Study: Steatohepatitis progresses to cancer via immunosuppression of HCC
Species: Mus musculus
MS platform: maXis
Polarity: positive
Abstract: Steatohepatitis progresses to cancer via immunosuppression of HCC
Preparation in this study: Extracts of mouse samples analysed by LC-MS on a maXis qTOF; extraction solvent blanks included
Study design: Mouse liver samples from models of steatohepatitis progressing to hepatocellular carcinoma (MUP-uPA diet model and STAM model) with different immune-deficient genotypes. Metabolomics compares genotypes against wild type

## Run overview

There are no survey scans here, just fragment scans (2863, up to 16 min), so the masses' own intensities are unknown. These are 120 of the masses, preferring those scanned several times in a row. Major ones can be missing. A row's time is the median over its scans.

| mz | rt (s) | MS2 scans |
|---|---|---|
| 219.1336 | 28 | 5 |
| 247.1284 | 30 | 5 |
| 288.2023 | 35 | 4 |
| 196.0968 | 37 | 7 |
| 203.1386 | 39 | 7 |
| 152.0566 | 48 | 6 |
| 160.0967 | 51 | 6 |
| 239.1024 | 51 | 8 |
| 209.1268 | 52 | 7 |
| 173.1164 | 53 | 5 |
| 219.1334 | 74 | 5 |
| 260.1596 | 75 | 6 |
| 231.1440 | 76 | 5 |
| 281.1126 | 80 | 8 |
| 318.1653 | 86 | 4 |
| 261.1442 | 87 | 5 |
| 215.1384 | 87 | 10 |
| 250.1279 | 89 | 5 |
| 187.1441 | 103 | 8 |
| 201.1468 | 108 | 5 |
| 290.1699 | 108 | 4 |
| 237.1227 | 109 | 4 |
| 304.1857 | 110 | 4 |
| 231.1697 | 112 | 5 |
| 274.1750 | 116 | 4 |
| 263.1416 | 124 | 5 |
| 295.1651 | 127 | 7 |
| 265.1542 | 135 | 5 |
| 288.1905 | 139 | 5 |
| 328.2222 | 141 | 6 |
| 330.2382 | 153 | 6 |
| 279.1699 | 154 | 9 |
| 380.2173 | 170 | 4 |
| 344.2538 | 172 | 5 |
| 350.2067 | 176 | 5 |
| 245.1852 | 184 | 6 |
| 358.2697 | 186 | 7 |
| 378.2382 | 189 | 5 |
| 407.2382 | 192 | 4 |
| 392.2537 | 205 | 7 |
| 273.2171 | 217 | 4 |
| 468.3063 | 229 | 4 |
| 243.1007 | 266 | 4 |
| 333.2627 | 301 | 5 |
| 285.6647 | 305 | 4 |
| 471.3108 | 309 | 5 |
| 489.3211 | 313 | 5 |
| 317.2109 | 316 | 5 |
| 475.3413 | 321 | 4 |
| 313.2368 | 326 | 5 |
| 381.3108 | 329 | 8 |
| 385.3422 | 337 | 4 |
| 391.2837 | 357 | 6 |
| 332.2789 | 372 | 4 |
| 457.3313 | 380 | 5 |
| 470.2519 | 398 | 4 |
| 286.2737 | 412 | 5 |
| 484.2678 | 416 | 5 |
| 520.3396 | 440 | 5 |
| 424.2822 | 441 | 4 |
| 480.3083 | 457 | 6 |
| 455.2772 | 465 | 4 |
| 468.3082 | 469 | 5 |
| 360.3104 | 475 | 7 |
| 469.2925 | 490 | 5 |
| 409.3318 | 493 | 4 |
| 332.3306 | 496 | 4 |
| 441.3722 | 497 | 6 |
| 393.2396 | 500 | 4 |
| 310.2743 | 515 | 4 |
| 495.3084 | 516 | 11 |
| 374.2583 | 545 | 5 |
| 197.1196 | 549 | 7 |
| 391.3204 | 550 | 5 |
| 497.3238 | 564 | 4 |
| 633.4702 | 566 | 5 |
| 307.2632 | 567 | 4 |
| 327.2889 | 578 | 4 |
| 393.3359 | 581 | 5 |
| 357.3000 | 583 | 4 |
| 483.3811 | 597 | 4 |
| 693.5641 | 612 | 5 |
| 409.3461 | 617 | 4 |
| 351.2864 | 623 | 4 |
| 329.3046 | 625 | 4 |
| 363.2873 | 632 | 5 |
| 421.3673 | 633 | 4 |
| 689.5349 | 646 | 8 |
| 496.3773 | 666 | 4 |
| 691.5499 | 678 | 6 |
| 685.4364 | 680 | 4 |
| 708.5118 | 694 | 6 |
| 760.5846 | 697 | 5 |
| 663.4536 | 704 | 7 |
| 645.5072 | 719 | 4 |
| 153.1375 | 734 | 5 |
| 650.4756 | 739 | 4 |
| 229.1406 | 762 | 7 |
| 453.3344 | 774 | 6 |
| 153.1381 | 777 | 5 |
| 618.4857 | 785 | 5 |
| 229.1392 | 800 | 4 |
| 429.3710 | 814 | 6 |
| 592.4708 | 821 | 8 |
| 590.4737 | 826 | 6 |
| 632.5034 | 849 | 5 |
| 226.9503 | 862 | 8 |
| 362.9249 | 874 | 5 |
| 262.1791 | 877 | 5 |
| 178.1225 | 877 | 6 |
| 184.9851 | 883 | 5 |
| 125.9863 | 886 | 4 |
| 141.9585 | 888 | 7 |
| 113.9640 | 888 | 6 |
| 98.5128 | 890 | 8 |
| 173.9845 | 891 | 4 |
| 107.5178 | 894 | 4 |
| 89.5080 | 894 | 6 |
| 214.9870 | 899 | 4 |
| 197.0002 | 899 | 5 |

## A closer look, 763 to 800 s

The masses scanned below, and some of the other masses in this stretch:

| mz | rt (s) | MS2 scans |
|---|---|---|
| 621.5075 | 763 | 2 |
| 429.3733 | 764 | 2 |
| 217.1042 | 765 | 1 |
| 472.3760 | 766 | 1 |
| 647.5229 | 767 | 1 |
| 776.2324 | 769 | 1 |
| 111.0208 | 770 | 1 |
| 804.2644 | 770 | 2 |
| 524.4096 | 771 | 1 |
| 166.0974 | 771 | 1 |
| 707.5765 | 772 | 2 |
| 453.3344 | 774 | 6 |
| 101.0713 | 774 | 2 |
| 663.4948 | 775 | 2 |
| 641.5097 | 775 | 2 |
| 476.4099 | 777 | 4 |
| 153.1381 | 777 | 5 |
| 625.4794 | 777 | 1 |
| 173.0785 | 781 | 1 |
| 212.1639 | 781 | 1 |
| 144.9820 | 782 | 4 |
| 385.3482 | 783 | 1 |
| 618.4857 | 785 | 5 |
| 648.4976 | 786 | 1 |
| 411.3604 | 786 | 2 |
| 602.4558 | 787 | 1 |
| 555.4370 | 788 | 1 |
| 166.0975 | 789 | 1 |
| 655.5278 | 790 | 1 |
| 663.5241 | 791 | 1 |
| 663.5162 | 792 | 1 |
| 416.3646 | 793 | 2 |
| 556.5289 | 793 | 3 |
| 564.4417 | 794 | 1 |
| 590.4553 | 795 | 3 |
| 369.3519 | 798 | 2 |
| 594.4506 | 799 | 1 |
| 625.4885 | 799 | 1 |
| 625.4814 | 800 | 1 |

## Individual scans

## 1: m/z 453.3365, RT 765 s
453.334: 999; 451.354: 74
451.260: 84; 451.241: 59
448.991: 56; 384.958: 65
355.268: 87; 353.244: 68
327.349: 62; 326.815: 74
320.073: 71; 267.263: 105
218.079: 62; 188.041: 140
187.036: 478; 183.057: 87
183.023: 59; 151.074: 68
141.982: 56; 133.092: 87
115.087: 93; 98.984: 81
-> Tentative composition C30H45O3+. This scan alone may not settle the call.

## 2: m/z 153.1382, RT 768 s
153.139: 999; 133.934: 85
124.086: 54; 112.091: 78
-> Tentative composition C9H17N2+. This scan alone may not settle the call.

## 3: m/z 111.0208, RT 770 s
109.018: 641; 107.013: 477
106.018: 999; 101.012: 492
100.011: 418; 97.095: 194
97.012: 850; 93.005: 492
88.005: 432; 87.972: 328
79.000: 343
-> Tentative composition C2H8O3P+. This scan alone may not settle the call. Some main peaks are unassigned, so the spectrum may be mixed.

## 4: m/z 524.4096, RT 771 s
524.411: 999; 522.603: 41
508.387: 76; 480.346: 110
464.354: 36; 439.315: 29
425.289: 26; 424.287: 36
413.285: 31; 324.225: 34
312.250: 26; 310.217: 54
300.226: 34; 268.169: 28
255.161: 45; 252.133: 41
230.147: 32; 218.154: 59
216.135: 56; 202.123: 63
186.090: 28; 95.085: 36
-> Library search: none. Formula: undetermined. By mass alone: 95.085 C7H11+.

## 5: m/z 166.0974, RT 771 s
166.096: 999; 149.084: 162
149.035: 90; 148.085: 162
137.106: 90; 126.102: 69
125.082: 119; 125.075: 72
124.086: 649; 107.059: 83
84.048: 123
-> Likely formula C8H11N3O ([M+H]+, ion C8H12N3O+). This scan alone may not settle the call.
Peak formulas, by exact mass:
  124.086: C6H10N3+
  166.096: precursor
Chance of each structure for C8H11N3O [M+H]+:
  N-(2,5-dimethylpyrimidin-4-yl)acetamide, CC(=O)Nc1nc(C)ncc1C (in silico) (0.08)
  CC(=O)Nc1cnc(C)nc1C (in silico) (0.04)
  CC(=O)Nc1nc(C)cnc1C (in silico) (0.03)
  other (0.85)

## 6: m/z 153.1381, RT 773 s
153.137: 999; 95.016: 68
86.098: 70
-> Tentative composition C9H17N2+. This scan alone may not settle the call.

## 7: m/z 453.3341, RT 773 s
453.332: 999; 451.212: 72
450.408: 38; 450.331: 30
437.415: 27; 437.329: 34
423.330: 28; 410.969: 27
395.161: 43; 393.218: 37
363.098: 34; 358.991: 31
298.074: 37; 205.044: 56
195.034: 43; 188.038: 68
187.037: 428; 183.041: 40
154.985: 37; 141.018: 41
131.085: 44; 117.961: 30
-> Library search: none. Formula: undetermined. By mass alone: 141.018 C6H5O4+, 131.085 C10H11+.

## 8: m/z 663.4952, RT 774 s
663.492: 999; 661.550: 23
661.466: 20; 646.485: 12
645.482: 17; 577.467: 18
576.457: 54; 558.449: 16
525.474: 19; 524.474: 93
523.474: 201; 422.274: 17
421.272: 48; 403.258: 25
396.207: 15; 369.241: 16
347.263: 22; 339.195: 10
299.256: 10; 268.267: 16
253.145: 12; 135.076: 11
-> Tentative composition C36H68N2NaO7+.

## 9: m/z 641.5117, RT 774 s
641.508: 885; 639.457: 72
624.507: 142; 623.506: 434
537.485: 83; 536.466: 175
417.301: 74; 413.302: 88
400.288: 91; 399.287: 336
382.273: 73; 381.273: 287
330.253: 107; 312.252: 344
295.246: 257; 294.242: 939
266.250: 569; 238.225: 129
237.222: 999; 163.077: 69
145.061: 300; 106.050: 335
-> Likely formula C36H68N2O7 ([M+H]+, ion C36H69N2O7+). Likely class: Carboxylic acids and derivatives.
Peak formulas, by exact mass:
  106.050: C3H8NO3+
  145.061: C5H9N2O3+
  237.222: C16H29O+
  294.242: C18H32NO2+
  312.252: C18H34NO3+
  381.273: C21H37N2O4+
  413.302: C22H41N2O5+
  536.466: C33H62NO4+
  537.485: C34H65O4+
  641.508: precursor
Chance of each structure for C36H68N2O7 [M+H]+:
  Topostin D (D640), CCCCCCCCCCCCCC(CC(=O)NCC(=O)NC(CO)C(=O)O)OC(=O)CCCCCCCCCCCC(C)C (0.14)
  CC(C)CCCCCCCCCCCC(=O)OC(CCCCCCCCCCC(C)C)CC(=O)NCC(=O)NC(CO)C(=O)O (0.14)
  NAGlySer 15:0/16:0, CCCCCCCCCCCCCCC(=O)OC(CCCCCCCC)CCCCCCC(=O)NCC(=O)NC(CO)C(=O)O (0.04)
  other (0.68)

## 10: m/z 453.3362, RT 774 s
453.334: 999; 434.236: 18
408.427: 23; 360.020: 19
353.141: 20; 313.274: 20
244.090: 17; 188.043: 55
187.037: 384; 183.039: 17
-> Tentative composition C30H45O3+. This scan alone may not settle the call.

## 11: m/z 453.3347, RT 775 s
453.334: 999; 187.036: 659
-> Tentative composition C30H45O3+. This scan alone may not settle the call.

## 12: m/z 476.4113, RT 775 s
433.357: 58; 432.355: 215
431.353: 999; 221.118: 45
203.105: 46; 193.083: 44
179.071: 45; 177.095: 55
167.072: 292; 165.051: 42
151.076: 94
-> Tentative composition C30H54NO3+. This scan alone may not settle the call.
Peak formulas, by exact mass:
  203.105: C13H15O2+
  221.118: C13H17O3+
  431.353: C28H47O3+

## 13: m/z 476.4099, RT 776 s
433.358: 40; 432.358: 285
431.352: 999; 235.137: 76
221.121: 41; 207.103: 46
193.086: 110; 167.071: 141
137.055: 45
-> Tentative composition C30H54NO3+. This scan alone may not settle the call.
Peak formulas, by exact mass:
  167.071: C9H11O3+
  193.086: C11H13O3+
  431.352: C28H47O3+
  432.358: C28H48O3+•

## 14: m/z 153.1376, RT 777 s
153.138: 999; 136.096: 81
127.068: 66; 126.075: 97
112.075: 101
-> Tentative composition C9H17N2+. This scan alone may not settle the call.

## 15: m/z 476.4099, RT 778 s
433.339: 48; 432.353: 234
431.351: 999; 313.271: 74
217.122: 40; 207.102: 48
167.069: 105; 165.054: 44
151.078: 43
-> Tentative composition C30H54NO3+. This scan alone may not settle the call.
Peak formulas, by exact mass:
  165.054: C9H9O3+
  207.102: C12H15O3+
  217.122: C14H17O2+
  431.351: C28H47O3+

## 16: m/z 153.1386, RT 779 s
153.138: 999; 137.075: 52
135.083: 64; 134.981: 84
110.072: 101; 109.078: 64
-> Composition C9H17N2+; not identified further. This scan alone may not settle the call.

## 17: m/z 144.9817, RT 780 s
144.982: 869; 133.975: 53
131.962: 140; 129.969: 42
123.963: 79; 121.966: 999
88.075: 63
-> Likely inorganic or metal-containing ion.

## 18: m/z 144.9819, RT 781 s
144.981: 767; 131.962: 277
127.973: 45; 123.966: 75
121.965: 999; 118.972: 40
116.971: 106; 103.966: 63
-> Likely inorganic or metal-containing ion.

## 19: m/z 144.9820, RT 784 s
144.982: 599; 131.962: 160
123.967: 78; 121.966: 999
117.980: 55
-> Likely inorganic or metal-containing ion.

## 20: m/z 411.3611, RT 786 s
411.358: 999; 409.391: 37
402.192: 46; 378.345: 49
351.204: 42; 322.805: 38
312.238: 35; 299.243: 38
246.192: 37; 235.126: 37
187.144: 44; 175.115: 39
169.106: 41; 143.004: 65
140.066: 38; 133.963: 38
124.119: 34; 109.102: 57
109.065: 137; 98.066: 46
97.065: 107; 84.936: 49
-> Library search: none. Formula: undetermined. By mass alone: 109.065 C7H9O+, 97.065 C6H9O+.

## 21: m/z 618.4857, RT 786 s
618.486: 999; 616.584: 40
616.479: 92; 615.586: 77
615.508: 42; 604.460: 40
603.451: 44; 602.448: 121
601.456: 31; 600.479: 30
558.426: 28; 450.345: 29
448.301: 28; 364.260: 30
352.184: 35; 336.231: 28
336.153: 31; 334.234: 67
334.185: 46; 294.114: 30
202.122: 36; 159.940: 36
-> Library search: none. Formula: undetermined.

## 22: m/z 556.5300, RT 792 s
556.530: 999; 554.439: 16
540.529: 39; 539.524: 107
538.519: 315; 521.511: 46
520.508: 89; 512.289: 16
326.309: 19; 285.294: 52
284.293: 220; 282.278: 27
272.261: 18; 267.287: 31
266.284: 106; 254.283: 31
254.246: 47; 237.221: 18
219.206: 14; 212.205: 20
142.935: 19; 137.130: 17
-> Tentatively the lipid Cer 34:0;O3 (C34H69NO4, [M+H]+). This scan alone may not settle the call.
Peak formulas, by exact mass:
  237.221: C16H29O+
  254.283: C17H36N+
  266.284: C18H36N+
  282.278: C18H36NO+
  520.508: C34H66NO2+
  538.519: C34H68NO3+
  556.530: precursor

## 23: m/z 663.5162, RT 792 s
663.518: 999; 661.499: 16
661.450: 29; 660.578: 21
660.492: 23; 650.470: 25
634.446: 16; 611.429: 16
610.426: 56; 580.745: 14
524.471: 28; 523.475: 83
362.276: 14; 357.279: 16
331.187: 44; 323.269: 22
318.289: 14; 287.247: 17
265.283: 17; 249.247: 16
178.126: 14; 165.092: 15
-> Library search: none. Formula: undetermined.

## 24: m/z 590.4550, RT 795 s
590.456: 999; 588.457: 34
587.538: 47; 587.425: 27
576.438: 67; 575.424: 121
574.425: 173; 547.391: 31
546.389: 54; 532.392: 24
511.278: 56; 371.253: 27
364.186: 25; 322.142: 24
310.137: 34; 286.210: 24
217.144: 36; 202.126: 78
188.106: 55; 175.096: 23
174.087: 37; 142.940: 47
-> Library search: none. Formula: undetermined. By mass alone: 174.087 C6H12N3O3+.

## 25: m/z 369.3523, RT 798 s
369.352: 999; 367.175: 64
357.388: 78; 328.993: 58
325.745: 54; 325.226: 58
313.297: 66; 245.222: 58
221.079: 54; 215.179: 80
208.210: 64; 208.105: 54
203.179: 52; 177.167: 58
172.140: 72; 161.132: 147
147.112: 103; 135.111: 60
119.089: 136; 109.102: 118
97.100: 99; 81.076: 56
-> Composition C27H45+; not identified further. This scan alone may not settle the call.

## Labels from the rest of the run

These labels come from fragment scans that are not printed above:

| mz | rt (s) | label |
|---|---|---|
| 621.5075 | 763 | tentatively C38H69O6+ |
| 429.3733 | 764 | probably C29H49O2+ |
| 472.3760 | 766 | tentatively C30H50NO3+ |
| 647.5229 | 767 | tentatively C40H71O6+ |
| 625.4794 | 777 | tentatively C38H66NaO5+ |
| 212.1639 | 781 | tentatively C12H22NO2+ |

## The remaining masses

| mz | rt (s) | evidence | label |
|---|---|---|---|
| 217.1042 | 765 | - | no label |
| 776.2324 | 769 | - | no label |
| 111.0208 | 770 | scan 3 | tentatively C2H8O3P+ (the spectrum may be mixed) |
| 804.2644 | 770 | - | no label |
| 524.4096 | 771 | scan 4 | no label |
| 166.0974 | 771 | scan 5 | probably C8H11N3O [M+H]+ |
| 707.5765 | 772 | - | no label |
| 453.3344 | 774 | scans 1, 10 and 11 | tentatively C30H45O3+ |
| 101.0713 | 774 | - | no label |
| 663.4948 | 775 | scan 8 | tentatively C36H68N2NaO7+ |
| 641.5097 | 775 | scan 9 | probably C36H68N2O7 [M+H]+ |
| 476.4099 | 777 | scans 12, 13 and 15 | tentatively C30H54NO3+ |
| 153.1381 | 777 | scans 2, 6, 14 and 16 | tentatively C9H17N2+ |
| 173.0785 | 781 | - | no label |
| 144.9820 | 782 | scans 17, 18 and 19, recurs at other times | probably an inorganic or metal-containing ion (perhaps background, or a peak's tail) |
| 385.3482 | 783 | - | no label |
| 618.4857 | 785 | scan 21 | no label |
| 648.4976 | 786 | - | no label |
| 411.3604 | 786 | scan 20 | no label |
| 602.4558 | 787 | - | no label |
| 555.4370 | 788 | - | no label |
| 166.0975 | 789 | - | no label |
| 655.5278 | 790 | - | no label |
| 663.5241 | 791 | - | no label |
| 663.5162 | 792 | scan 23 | no label |
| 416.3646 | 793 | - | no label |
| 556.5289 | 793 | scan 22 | tentatively Cer 34:0;O3, C34H69NO4 [M+H]+ |
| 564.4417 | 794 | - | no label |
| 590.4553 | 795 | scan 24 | no label |
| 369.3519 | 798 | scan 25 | probably C27H45+ |
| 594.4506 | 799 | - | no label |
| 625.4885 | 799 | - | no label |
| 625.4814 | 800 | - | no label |